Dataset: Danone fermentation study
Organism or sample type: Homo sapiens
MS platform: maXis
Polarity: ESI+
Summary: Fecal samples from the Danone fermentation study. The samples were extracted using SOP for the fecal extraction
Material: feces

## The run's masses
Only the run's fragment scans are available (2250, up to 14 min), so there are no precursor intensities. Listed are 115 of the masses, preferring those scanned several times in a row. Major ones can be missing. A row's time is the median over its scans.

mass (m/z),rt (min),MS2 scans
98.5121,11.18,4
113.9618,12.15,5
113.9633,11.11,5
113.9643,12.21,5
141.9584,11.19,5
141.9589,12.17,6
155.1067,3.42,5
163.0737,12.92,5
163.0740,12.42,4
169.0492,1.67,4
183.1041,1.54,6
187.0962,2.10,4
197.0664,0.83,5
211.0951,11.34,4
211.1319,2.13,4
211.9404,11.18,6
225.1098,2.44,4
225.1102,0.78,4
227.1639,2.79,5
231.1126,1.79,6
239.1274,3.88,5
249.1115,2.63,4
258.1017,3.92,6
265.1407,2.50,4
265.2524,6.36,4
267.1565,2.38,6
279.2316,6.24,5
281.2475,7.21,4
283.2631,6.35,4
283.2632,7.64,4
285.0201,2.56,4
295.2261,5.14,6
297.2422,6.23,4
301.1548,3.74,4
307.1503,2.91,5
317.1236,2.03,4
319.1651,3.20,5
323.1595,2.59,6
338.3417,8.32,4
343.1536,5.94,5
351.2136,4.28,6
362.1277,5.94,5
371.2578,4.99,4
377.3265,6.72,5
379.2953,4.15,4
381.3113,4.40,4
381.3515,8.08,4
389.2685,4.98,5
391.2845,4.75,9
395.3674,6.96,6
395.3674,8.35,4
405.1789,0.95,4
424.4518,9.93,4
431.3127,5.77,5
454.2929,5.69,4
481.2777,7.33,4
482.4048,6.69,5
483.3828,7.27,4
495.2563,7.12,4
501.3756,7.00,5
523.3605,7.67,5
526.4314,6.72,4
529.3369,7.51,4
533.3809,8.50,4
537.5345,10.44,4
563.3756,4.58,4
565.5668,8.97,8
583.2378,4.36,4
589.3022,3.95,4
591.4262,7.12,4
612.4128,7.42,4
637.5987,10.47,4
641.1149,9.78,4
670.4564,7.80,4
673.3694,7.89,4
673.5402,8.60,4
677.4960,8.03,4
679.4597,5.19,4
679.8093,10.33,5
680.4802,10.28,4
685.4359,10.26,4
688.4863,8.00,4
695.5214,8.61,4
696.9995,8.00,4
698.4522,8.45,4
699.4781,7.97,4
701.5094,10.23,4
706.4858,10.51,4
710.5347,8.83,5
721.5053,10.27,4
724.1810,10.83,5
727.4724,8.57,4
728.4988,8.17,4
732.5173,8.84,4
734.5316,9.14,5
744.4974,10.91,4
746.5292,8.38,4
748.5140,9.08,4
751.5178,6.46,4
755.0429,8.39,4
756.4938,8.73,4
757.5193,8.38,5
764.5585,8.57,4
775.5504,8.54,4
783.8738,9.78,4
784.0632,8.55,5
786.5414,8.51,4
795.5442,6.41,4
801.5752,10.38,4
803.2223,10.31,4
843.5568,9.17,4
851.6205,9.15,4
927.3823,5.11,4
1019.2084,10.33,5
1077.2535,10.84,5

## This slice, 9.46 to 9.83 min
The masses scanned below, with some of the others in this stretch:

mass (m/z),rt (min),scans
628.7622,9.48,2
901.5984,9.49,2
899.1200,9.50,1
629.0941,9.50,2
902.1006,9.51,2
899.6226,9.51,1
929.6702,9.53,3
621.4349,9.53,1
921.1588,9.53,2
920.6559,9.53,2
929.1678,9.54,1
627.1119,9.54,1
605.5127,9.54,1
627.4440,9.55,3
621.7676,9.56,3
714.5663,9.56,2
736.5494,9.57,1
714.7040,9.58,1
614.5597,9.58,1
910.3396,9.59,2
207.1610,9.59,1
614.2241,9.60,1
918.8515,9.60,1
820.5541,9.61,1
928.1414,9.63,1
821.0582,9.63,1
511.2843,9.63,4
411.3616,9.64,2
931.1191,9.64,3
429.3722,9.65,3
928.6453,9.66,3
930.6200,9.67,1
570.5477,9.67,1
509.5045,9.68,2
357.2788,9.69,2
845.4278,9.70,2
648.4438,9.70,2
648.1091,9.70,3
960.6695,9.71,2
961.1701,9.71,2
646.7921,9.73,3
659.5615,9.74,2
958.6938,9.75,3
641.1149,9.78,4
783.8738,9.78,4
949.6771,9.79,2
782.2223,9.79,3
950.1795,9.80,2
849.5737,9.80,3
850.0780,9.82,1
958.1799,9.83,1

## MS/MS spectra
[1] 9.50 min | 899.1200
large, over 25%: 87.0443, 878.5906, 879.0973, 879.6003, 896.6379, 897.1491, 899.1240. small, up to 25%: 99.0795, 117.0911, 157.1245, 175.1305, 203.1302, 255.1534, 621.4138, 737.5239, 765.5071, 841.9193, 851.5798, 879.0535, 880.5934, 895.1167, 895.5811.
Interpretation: Low-mass fragments fit 117.0911 C6H13O2+, 87.0443 C4H7O2+. No confident formula. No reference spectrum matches.

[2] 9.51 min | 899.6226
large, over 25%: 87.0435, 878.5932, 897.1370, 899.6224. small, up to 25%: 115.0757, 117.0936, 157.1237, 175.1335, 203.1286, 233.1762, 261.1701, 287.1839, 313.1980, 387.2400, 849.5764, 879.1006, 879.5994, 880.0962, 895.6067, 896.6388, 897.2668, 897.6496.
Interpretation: Low-mass fragments fit 115.0757 C6H11O2+, 87.0435 C4H7O2+. No confident formula. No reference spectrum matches.

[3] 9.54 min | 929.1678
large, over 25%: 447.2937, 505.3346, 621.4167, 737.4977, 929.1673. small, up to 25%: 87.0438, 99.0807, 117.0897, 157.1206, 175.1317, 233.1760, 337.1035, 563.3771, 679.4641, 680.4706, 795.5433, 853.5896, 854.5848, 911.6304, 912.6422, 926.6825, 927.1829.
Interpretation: Low-mass fragments fit 99.0807 C6H11O+, 87.0438 C4H7O2+. No confident formula. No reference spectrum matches.

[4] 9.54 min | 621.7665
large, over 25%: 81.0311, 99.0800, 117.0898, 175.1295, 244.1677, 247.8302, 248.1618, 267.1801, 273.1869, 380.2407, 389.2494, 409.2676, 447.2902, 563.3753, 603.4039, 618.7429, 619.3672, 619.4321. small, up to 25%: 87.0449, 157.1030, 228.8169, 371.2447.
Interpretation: Low-mass fragments fit 87.0449 C4H7O2+. No confident formula. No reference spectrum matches.

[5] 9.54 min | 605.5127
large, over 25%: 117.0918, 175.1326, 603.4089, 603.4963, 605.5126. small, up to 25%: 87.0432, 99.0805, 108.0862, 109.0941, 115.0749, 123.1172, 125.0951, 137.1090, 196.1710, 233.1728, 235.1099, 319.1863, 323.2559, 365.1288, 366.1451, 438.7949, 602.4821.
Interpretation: Ion formula probably C36H70NaO5+. This ion alone may not settle the call.

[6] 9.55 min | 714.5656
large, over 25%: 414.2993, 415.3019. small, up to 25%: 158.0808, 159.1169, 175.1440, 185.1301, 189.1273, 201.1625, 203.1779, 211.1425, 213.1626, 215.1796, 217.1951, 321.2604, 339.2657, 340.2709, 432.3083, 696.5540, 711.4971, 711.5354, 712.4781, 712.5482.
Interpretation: C44H76NO6+; most likely C44H75NO6 as [M+H]+. No structure assigned. Confidence 0.92. Likely class: Steroids and steroid derivatives.
Candidates for C44H75NO6 [M+H]+, with the chance of each: CCCCCCCCC=CCCCCCCCC(=O)OC1CCC2(C)C(CCC3C2CC(O)C2(C)C(C(C)CCC(=O)NCC(=O)O)CCC32)C1 (in silico), p=0.10; CCCCCCCCC=CCCCCCCCC(=O)OC1CC2C(CCC3CC(O)CCC32C)C2CCC(C(C)CCC(=O)NCC(=O)O)C12C (in silico), p=0.03; none of these, p=0.87

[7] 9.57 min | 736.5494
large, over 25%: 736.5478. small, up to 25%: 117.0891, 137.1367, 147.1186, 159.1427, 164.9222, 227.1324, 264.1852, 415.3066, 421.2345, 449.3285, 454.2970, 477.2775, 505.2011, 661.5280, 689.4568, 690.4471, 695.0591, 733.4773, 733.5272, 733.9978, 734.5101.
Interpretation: Comes out with scan 6, and together they fit one molecule, C44H75NO6, as [M+H]+ there and [M+Na]+ here. That would make the ion C44H75NNaO6+.

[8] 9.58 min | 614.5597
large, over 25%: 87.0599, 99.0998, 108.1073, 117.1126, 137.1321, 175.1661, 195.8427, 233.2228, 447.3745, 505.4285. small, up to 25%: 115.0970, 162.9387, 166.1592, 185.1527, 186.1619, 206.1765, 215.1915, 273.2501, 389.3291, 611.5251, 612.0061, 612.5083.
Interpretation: Low-mass fragments fit 166.1592 C11H20N+, 137.1321 C10H17+, 117.1126 C4H13N4+, 115.0970 C4H11N4+. No confident formula. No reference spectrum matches.

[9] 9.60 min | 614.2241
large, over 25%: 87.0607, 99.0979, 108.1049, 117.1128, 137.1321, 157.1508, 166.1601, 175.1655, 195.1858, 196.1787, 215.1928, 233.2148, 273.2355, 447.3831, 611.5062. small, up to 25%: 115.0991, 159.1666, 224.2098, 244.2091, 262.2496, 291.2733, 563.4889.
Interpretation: Low-mass fragments fit 137.1321 C10H17+, 117.1128 C4H13N4+. No confident formula. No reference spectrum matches.

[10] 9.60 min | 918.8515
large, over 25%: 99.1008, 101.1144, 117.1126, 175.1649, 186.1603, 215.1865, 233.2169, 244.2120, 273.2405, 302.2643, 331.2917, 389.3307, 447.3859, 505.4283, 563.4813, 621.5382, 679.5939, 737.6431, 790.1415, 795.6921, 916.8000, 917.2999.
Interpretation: Low-mass fragments fit 117.1126 C4H13N4+. No confident formula. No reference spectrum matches.

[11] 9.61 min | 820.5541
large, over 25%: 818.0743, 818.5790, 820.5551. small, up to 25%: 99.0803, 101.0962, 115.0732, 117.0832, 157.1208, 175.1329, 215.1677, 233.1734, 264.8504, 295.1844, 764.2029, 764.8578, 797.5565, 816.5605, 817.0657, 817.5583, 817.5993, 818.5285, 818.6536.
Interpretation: Low-mass fragments fit 101.0962 C6H13O+. No confident formula. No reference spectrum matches.

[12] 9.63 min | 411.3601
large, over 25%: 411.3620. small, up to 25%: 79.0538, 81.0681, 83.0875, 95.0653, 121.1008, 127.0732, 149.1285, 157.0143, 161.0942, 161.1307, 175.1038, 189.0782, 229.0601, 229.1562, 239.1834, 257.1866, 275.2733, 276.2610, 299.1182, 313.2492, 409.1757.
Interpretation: Ion formula probably C29H47O+. A better scan would help confirm this.

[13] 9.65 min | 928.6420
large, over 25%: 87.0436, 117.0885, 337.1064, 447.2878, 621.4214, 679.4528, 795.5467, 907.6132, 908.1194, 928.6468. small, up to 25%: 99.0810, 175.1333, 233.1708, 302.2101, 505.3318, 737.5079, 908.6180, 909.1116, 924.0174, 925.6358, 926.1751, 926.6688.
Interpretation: Low-mass fragments fit 99.0810 C6H11O+, 87.0436 C4H7O2+. No confident formula. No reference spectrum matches.

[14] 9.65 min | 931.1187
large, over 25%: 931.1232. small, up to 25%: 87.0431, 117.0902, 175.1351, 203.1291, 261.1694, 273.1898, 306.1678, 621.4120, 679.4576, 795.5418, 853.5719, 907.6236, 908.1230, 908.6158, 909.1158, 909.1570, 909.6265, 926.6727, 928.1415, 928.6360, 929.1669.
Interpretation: Low-mass fragments fit 87.0431 C4H7O2+. No confident formula. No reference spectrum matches.

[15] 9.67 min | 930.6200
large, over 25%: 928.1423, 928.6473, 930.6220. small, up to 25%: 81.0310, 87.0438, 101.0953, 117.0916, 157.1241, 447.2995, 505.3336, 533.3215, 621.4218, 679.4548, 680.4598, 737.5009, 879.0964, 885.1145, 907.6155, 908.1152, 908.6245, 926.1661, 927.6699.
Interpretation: Low-mass fragments fit 117.0916 C6H13O2+, 87.0438 C4H7O2+. No confident formula. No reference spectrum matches.

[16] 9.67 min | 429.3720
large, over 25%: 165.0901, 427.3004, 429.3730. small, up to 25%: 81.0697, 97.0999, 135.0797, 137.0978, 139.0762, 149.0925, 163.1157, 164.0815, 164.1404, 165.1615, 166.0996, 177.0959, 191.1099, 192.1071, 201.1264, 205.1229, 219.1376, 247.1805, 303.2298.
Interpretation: Composition C29H49O2+; not identified further. A better scan would help confirm this.

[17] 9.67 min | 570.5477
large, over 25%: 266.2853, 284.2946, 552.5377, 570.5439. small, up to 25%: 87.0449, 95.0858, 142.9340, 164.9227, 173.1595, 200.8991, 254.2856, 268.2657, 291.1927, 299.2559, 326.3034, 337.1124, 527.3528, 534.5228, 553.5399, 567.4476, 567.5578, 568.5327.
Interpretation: Losses from the precursor: H2O to 552.5377. Composition C35H72NO4+; not identified further. A better scan would help confirm this.

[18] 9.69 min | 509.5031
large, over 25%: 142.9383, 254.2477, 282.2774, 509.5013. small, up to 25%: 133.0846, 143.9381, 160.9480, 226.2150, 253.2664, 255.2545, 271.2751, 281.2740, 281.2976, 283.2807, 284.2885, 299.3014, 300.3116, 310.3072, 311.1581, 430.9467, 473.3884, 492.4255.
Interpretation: Composition C32H65N2O2+; not identified further. Confidence 0.90.

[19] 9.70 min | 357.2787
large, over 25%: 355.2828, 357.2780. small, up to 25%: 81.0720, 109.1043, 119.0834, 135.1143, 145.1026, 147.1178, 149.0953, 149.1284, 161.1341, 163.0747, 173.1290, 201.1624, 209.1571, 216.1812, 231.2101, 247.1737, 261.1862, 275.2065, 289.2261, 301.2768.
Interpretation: Ion formula probably C24H37O2+.

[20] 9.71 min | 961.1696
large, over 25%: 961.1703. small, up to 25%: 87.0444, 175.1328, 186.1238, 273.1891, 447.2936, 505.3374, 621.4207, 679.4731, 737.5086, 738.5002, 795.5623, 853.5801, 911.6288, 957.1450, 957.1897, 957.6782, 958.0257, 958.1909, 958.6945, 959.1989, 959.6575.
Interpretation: Low-mass fragments fit 87.0444 C4H7O2+. No confident formula. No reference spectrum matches.

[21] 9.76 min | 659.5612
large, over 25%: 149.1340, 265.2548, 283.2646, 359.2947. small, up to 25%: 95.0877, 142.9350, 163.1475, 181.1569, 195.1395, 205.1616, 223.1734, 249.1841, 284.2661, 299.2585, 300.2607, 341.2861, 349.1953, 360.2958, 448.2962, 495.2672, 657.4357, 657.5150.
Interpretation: Ion formula probably C42H75O5+. A better scan would help confirm this.

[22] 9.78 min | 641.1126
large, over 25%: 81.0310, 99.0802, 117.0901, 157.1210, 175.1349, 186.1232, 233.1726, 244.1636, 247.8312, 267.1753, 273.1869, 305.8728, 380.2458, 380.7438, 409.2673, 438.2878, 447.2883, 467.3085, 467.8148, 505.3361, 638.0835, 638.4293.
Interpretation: Ion formula probably C30H25O16+. A better scan would help confirm this. Some main peaks are unassigned, so the spectrum may be mixed.

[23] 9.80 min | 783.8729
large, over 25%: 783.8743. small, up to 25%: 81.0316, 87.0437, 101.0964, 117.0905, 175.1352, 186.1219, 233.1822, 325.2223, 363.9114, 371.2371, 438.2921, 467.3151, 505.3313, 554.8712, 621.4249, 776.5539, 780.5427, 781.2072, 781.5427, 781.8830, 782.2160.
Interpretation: Low-mass fragments fit 101.0964 C6H13O+, 87.0437 C4H7O2+. No confident formula. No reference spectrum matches.

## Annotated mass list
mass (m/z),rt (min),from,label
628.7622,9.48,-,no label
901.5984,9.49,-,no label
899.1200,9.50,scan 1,no label
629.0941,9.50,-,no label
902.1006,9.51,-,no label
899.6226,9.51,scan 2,no label
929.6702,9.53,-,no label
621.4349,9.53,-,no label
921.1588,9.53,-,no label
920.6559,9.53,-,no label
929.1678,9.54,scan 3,no label
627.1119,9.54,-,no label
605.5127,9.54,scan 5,tentatively C36H70NaO5+
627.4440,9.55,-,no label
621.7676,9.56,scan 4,no label
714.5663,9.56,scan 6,probably C44H75NO6 [M+H]+
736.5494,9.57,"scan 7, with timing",probably [M+Na]+ of the molecule that gives 714.5663 (C44H75NO6)
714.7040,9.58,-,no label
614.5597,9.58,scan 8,no label
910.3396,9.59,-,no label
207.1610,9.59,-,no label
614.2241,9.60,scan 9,no label
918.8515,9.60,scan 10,no label
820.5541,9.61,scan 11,no label
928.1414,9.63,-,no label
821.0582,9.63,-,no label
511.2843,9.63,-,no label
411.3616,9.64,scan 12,tentatively C29H47O+
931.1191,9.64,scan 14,no label
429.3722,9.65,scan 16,probably C29H49O2+
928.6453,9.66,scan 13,no label
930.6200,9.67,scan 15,no label
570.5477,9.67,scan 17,probably C35H72NO4+
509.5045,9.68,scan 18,C32H65N2O2+
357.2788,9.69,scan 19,tentatively C24H37O2+
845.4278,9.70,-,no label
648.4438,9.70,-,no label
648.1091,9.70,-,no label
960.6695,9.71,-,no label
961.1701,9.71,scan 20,no label
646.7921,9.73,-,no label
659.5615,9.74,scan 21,tentatively C42H75O5+
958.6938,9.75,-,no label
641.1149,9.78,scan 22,tentatively C30H25O16+ (the spectrum may be mixed)
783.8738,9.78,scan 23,no label
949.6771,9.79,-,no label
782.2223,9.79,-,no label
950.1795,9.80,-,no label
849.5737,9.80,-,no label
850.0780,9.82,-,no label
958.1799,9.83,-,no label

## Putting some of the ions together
- At 9.56 min, 2 masses probably come from one molecule, C44H75NO6: 714.5663 [M+H]+ and 736.5494 [M+Na]+.